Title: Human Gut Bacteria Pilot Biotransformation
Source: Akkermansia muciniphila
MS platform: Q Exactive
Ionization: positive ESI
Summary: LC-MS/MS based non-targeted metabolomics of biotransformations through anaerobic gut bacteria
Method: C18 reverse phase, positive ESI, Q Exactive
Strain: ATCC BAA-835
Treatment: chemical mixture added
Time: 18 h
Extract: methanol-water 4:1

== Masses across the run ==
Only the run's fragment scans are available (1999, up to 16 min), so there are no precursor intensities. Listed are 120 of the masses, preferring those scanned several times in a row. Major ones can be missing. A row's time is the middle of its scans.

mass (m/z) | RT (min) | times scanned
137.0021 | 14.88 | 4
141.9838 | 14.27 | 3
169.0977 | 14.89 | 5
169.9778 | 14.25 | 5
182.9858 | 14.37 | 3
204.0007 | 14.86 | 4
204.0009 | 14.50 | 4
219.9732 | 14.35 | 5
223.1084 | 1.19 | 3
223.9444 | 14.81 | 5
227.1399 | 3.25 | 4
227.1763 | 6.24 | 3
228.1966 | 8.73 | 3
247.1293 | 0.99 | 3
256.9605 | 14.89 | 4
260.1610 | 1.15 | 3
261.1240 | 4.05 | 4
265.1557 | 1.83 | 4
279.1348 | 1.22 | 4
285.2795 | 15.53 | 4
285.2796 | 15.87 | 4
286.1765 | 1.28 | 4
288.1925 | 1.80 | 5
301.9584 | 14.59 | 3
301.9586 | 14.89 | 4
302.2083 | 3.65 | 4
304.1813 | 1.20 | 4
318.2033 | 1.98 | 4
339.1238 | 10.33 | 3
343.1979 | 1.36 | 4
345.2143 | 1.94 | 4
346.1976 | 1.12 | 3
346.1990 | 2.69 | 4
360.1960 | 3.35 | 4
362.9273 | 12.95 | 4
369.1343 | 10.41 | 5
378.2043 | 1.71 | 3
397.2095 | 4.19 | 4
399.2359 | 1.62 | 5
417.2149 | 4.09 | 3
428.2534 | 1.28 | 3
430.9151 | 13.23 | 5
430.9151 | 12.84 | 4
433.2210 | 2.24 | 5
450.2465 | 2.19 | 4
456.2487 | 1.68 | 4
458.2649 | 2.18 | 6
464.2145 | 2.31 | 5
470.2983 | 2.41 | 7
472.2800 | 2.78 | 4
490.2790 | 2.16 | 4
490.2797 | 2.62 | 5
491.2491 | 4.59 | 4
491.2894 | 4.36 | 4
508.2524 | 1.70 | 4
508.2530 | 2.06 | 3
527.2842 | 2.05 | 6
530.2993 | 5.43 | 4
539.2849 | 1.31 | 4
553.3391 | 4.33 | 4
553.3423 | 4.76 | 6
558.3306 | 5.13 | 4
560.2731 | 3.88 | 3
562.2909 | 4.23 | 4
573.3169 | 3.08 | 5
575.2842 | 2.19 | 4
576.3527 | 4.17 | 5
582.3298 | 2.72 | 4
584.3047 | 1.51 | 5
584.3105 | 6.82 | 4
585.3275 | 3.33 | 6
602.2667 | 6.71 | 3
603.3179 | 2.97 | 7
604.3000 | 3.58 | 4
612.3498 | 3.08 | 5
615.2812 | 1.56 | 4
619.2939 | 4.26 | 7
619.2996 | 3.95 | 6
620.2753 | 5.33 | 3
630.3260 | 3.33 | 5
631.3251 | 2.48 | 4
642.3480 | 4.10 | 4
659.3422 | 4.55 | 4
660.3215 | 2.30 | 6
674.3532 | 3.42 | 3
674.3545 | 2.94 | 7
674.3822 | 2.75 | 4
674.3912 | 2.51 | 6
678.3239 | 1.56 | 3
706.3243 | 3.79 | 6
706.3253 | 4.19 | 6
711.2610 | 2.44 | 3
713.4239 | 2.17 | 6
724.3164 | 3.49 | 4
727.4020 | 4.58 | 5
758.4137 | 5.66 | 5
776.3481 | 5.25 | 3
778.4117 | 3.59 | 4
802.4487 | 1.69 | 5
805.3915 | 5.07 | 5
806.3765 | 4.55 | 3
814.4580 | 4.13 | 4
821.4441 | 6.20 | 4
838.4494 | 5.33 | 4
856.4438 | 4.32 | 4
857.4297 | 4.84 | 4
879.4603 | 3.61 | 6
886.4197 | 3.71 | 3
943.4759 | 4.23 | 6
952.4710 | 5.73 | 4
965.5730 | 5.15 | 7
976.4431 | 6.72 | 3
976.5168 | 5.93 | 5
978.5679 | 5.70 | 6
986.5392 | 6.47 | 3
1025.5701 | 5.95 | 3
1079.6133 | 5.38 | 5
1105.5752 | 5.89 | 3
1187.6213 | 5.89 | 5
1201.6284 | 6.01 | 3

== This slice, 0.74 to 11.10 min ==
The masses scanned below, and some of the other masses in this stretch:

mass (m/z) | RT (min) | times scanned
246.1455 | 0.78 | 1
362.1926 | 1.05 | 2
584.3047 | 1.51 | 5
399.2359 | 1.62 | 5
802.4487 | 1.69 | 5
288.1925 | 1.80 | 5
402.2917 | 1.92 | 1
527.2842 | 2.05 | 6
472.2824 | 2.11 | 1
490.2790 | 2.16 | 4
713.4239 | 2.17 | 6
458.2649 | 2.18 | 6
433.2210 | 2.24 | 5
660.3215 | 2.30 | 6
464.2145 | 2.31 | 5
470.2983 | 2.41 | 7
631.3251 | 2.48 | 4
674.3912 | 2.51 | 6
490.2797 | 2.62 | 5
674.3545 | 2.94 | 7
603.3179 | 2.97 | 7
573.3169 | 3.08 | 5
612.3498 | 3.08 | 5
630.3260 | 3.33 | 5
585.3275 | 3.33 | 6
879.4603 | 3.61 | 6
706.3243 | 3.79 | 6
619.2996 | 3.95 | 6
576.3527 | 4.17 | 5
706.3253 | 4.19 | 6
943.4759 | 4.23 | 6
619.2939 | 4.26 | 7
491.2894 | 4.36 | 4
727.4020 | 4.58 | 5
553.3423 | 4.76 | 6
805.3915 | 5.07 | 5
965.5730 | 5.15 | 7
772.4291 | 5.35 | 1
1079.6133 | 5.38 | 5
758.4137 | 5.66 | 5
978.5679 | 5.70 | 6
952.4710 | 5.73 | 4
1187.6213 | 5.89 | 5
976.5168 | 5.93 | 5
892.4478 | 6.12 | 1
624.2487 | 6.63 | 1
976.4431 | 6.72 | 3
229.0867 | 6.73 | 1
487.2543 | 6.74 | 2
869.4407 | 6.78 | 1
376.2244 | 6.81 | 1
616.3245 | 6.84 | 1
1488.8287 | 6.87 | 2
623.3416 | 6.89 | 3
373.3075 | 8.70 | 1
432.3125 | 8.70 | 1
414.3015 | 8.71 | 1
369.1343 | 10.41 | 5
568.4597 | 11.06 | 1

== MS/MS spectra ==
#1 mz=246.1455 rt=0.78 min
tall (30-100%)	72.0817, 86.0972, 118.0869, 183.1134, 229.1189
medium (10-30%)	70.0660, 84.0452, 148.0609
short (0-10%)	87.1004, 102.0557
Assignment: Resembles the [M+H]+ spectrum of Pyroglutamylvaline (CC(C)C(NC(=O)C1CCC(=O)N1)C(=O)O, m/z 229.1183); the precursor differs by +H3N. 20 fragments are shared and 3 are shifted. That gives C10H20N3O4+. Treat the relationship as a lead only.
Fragment ions: 229.1189 = C10H17N2O4+ | 183.1134 = C9H15N2O2+ | 118.0869 = C5H12NO2+ | 102.0557 = C4H8NO2+ | 86.0972 = C5H12N+ | 84.0452 = C4H6NO+ | 72.0817 = C4H10N+ | 70.0660 = C4H8N+

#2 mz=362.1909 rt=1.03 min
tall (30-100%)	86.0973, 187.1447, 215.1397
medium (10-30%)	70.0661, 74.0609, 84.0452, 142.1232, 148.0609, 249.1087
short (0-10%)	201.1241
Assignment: By mass alone: 142.1232 C8H16NO+, 86.0973 C5H12N+, 84.0452 C4H6NO+, 74.0609 C3H8NO+, 70.0661 C4H8N+. Possible markers: 86.0973 (leucine or isoleucine immonium), 70.0661 (proline immonium).

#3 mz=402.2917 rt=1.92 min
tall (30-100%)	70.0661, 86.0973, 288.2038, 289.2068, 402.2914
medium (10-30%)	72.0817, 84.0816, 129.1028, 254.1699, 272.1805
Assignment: The ion is C18H37N6O4+. What was isolated is the M+1 isotope of that ion.

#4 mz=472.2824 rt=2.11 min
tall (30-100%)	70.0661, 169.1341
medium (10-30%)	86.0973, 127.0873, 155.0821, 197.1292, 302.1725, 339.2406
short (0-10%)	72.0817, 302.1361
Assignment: By mass alone: 169.1341 C9H17N2O+, 155.0821 C7H11N2O2+, 127.0873 C6H11N2O+, 86.0973 C5H12N+, 72.0817 C4H10N+, 70.0661 C4H8N+. Possible markers: 86.0973 (leucine or isoleucine immonium), 70.0661 (proline immonium). Formula candidates: C26H38N3O5+ 0.40.

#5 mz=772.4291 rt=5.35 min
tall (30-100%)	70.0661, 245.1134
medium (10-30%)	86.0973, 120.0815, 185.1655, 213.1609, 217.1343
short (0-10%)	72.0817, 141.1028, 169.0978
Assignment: The ion is C38H58N7O10+. Likely class: Polypeptides.
Fragment ions: 245.1134 = C10H17N2O5+ | 217.1343 = C13H17N2O+ | 213.1609 = C11H21N2O2+ | 185.1655 = C10H21N2O+ | 169.0978 = C8H13N2O2+ | 141.1028 = C7H13N2O+ | 120.0815 = C8H10N+ | 86.0973 = C5H12N+ | 72.0817 = C4H10N+ | 70.0661 = C4H8N+

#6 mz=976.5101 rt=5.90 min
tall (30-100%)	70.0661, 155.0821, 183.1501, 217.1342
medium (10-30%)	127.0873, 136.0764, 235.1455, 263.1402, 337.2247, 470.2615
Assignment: By mass alone: 155.0821 C7H11N2O2+, 136.0764 C8H10NO+, 127.0873 C6H11N2O+, 70.0661 C4H8N+. Possible markers: 136.0764 (tyrosine immonium), 70.0661 (proline immonium).

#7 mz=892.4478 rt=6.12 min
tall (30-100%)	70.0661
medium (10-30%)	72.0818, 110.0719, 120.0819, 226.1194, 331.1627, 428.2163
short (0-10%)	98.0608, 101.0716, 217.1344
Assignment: By mass alone: 120.0819 C8H10N+, 110.0719 C5H8N3+, 101.0716 C4H9N2O+, 98.0608 C5H8NO+, 72.0818 C4H10N+. Possible markers: 120.0819 (phenylalanine immonium).

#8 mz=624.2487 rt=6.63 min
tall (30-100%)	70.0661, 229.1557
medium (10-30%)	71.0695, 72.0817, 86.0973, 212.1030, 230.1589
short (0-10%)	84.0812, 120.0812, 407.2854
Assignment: C29H39N5NaO7S+; most likely C29H39N5O7S as [M+Na]+. No structure assigned. Likely class: Polypeptides. Another ion of the same compound would help confirm this.
Fragment ions: 229.1557 = C11H21N2O3+ | 120.0812 = C8H10N+ | 86.0973 = C5H12N+ | 84.0812 = C5H10N+ | 72.0817 = C4H10N+ | 70.0661 = C4H8N+

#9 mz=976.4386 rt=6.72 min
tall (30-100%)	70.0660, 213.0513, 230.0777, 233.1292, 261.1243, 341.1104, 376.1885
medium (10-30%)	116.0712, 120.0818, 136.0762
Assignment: Tentative composition C47H62N9O14+. Likely class: Polypeptides.
Fragment ions: 261.1243 = C14H17N2O3+ | 233.1292 = C13H17N2O2+ | 230.0777 = C8H12N3O5+ | 213.0513 = C8H9N2O5+ | 136.0762 = C8H10NO+ | 120.0818 = C8H10N+ | 116.0712 = C5H10NO2+ | 70.0660 = C4H8N+

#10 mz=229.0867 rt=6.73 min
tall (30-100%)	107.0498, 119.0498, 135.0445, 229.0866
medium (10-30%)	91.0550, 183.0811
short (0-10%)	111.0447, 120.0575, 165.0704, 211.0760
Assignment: Likely O=C1C=C(C=Cc2ccc(O)cc2)C=C(O)C1 (C14H12O3, [M+H]+). Likely class: Stilbenes.
Ranked candidates for C14H12O3 [M+H]+: O=C1C=C(C=Cc2ccc(O)cc2)C=C(O)C1: 0.75 | something else: 0.25
Fragment ions: 229.0866 = C14H13O3+ (precursor) | 211.0760 = C14H11O2+ | 183.0811 = C13H11O+ | 165.0704 = C13H9+ | 135.0445 = C8H7O2+ | 119.0498 = C8H7O+ | 111.0447 = C6H7O2+ | 107.0498 = C7H7O+ | 91.0550 = C7H7+ benzyl/tropylium

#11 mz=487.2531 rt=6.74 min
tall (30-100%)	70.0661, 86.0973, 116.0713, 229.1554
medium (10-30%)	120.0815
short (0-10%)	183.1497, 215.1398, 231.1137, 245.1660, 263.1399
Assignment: Tentative composition C20H35N6O8+. This spectrum alone may not be enough to confirm it.
Ranked candidates for C20H34N6O8 [M+H]+: CC(NC(=O)C(N)CC(=O)O)C(=O)NCC(=O)N1CCCC1C(=O)NC(CCCCN)C(=O)O (in silico): 0.13 | something else: 0.87
Fragment ions: 263.1399 = C14H19N2O3+ | 231.1137 = C13H15N2O2+ | 229.1554 = C11H21N2O3+ | 215.1398 = C10H19N2O3+ | 120.0815 = C8H10N+ | 116.0713 = C5H10NO2+ | 86.0973 = C5H12N+ | 70.0661 = C4H8N+

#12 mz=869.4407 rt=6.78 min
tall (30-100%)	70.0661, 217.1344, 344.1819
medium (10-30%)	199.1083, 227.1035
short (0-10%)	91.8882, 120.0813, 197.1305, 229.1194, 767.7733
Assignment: C42H61N8O12+; most likely C42H60N8O12 as [M+H]+. No structure assigned.
Fragment ions: 229.1194 = C10H17N2O4+ | 227.1035 = C10H15N2O4+ | 217.1344 = C13H17N2O+ | 199.1083 = C9H15N2O3+ | 120.0813 = C8H10N+ | 70.0661 = C4H8N+

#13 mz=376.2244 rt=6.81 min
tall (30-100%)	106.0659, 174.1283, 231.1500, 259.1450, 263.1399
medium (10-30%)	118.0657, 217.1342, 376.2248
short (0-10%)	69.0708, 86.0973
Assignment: Tentative composition C20H30N3O4+. Likely class: Carboxylic acids and derivatives.
Fragment ions: 376.2248 = C20H30N3O4+ (precursor) | 263.1399 = C14H19N2O3+ | 259.1450 = C15H19N2O2+ | 231.1500 = C14H19N2O+ | 217.1342 = C13H17N2O+ | 174.1283 = C12H16N+ | 118.0657 = C8H8N+ | 106.0659 = C7H8N+ | 86.0973 = C5H12N+ | 69.0708 = C5H9+

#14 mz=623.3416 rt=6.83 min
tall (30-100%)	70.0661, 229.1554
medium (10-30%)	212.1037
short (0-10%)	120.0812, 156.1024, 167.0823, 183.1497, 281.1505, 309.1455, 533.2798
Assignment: Tentative composition C29H47N6O9+.
Fragment ions: 309.1455 = C15H21N2O5+ | 281.1505 = C14H21N2O4+ | 229.1554 = C11H21N2O3+ | 212.1037 = C9H14N3O3+ | 167.0823 = C8H11N2O2+ | 70.0661 = C4H8N+

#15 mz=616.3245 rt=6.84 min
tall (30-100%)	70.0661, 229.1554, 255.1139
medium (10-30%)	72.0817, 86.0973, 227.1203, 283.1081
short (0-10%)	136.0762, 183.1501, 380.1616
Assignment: Tentative composition C32H46N3O9+.
Fragment ions: 380.1616 = C21H22N3O4+ | 283.1081 = C16H15N2O3+ | 255.1139 = C15H15N2O2+ | 229.1554 = C11H21N2O3+ | 183.1501 = C10H19N2O+ | 136.0762 = C8H10NO+ | 86.0973 = C5H12N+ | 72.0817 = C4H10N+ | 70.0661 = C4H8N+

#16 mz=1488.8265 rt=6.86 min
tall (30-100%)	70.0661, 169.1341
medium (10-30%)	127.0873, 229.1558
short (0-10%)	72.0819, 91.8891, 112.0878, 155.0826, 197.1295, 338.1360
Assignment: By mass alone: 169.1341 C9H17N2O+, 155.0826 C7H11N2O2+, 127.0873 C6H11N2O+, 70.0661 C4H8N+. Possible markers: 70.0661 (proline immonium).

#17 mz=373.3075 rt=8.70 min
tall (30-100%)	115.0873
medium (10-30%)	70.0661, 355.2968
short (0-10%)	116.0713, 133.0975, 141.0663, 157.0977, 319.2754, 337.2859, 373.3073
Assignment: C20H41N2O4+; most likely C20H40N2O4 as [M+H]+. No structure assigned. Likely class: Carboxylic acids and derivatives.
Fragment ions: 373.3073 = C20H41N2O4+ (precursor) | 355.2968 = C20H39N2O3+ | 337.2859 = C20H37N2O2+ | 116.0713 = C5H10NO2+ | 115.0873 = C5H11N2O+ | 70.0661 = C4H8N+

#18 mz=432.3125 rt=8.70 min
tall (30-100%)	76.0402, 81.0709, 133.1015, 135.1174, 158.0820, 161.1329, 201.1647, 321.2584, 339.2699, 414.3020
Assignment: Glycoursodeoxycholic acid, C26H43NO5, [M+H-H2O]+, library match (level 2). SMILES C1CC(O)CC2CC(O)C3C(CCC4(C)C(C(C)CCC(=O)NCC(=O)O)CCC34)C12C. Belongs to Lipids and lipid-like molecules / Steroids and steroid derivatives.
Fragment ions: 414.3020 = C26H40NO3+ | 339.2699 = C24H35O+ | 321.2584 = C24H33+ | 201.1647 = C15H21+ | 161.1329 = C12H17+ | 158.0820 = C7H12NO3+ | 135.1174 = C10H15+ | 133.1015 = C10H13+ | 81.0709 = C6H9+ | 76.0402 = C2H6NO2+

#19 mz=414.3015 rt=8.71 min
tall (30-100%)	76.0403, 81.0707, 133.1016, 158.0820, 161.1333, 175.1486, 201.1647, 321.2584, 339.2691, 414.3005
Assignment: Elutes with scan 18, and together they fit one molecule, C26H43NO5, as [M+H-H2O]+ there and [M+H-2H2O]+ here. The ion is then C26H40NO3+.
Fragment ions: 414.3005 = C26H40NO3+ (precursor) | 339.2691 = C24H35O+ | 321.2584 = C24H33+ | 201.1647 = C15H21+ | 175.1486 = C13H19+ | 161.1333 = C12H17+ | 158.0820 = C7H12NO3+ | 133.1016 = C10H13+ | 81.0707 = C6H9+ | 76.0403 = C2H6NO2+

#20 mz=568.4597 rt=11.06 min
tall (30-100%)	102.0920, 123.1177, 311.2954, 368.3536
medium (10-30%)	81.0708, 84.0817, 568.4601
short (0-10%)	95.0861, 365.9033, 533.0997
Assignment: The ion is C33H62NO6+. Likely class: Fatty Acyls.
Fragment ions: 568.4601 = C33H62NO6+ (precursor) | 368.3536 = C23H46NO2+ | 311.2954 = C20H39O2+ | 123.1177 = C9H15+ | 102.0920 = C5H12NO+ | 95.0861 = C7H11+ | 84.0817 = C5H10N+ | 81.0708 = C6H9+

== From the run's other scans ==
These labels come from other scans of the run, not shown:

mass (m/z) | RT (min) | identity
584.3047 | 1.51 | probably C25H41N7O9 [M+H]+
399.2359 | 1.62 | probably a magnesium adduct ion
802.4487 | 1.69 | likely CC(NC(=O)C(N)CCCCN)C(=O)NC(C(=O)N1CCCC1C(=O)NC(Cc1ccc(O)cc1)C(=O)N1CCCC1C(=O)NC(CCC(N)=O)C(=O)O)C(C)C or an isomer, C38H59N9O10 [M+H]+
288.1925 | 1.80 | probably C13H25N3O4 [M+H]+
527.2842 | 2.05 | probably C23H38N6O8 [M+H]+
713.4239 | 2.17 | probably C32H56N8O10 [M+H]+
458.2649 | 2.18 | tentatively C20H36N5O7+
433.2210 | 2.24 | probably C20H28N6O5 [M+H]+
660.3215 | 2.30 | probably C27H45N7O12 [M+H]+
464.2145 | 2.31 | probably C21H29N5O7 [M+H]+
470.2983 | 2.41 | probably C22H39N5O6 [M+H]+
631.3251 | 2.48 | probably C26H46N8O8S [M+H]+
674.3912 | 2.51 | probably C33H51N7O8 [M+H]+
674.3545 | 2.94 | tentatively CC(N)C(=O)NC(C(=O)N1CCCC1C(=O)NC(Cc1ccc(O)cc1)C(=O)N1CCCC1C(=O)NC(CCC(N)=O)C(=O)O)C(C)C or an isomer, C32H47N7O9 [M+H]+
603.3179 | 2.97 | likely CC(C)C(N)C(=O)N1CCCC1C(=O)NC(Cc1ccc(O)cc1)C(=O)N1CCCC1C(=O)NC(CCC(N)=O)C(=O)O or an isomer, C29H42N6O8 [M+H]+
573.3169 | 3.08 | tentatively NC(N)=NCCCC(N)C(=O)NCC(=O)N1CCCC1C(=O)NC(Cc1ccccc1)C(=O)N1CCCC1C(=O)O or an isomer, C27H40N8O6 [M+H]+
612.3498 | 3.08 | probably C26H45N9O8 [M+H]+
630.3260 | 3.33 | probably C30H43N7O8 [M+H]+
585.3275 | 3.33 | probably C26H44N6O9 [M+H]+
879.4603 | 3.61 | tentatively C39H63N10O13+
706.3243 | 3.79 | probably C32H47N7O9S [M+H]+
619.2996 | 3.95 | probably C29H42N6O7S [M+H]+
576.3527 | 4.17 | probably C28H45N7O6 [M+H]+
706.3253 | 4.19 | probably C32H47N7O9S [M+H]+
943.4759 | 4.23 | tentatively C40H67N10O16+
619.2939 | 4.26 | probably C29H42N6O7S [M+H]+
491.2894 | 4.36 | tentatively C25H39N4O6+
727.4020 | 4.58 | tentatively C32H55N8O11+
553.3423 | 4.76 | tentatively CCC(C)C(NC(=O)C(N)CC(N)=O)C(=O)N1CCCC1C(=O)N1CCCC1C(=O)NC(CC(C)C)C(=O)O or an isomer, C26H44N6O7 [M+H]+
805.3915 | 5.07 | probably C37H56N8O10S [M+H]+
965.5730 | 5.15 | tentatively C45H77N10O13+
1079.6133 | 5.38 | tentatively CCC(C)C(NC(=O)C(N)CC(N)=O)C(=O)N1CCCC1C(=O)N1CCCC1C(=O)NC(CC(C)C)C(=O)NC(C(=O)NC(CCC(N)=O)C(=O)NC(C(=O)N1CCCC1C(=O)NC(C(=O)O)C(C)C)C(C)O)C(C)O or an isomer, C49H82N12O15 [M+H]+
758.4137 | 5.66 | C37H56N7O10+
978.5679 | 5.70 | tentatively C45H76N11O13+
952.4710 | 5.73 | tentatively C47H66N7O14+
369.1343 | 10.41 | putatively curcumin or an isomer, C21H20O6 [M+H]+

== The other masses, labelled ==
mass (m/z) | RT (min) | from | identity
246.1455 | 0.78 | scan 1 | C10H20N3O4+
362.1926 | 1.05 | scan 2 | unknown
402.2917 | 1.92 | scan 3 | perhaps an isotope peak of C18H37N6O4+
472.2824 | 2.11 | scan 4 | unknown
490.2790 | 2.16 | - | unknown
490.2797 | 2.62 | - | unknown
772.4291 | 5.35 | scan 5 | C38H58N7O10+
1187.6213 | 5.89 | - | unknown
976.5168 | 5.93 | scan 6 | unknown
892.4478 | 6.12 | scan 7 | unknown
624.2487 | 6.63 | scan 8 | probably C29H39N5O7S [M+Na]+
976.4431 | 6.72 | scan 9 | tentatively C47H62N9O14+
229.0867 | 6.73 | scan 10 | likely O=C1C=C(C=Cc2ccc(O)cc2)C=C(O)C1, C14H12O3 [M+H]+
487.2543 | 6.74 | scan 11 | tentatively C20H35N6O8+
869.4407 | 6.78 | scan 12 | probably C42H60N8O12 [M+H]+
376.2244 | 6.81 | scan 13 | tentatively C20H30N3O4+
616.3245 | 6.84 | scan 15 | tentatively C32H46N3O9+
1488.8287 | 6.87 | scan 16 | unknown
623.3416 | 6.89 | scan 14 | tentatively C29H47N6O9+
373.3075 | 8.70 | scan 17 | probably C20H40N2O4 [M+H]+
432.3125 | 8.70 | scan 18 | putatively Glycoursodeoxycholic acid, C26H43NO5 [M+H-H2O]+
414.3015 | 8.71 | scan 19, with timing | probably [M+H-2H2O]+ of the molecule that gives 432.3125 (putatively Glycoursodeoxycholic acid)
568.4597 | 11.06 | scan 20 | C33H62NO6+

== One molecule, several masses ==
- At 8.70 min, 2 masses probably come from one molecule, putatively Glycoursodeoxycholic acid (C26H43NO5): 432.3125 [M+H-H2O]+ and 414.3015 [M+H-2H2O]+.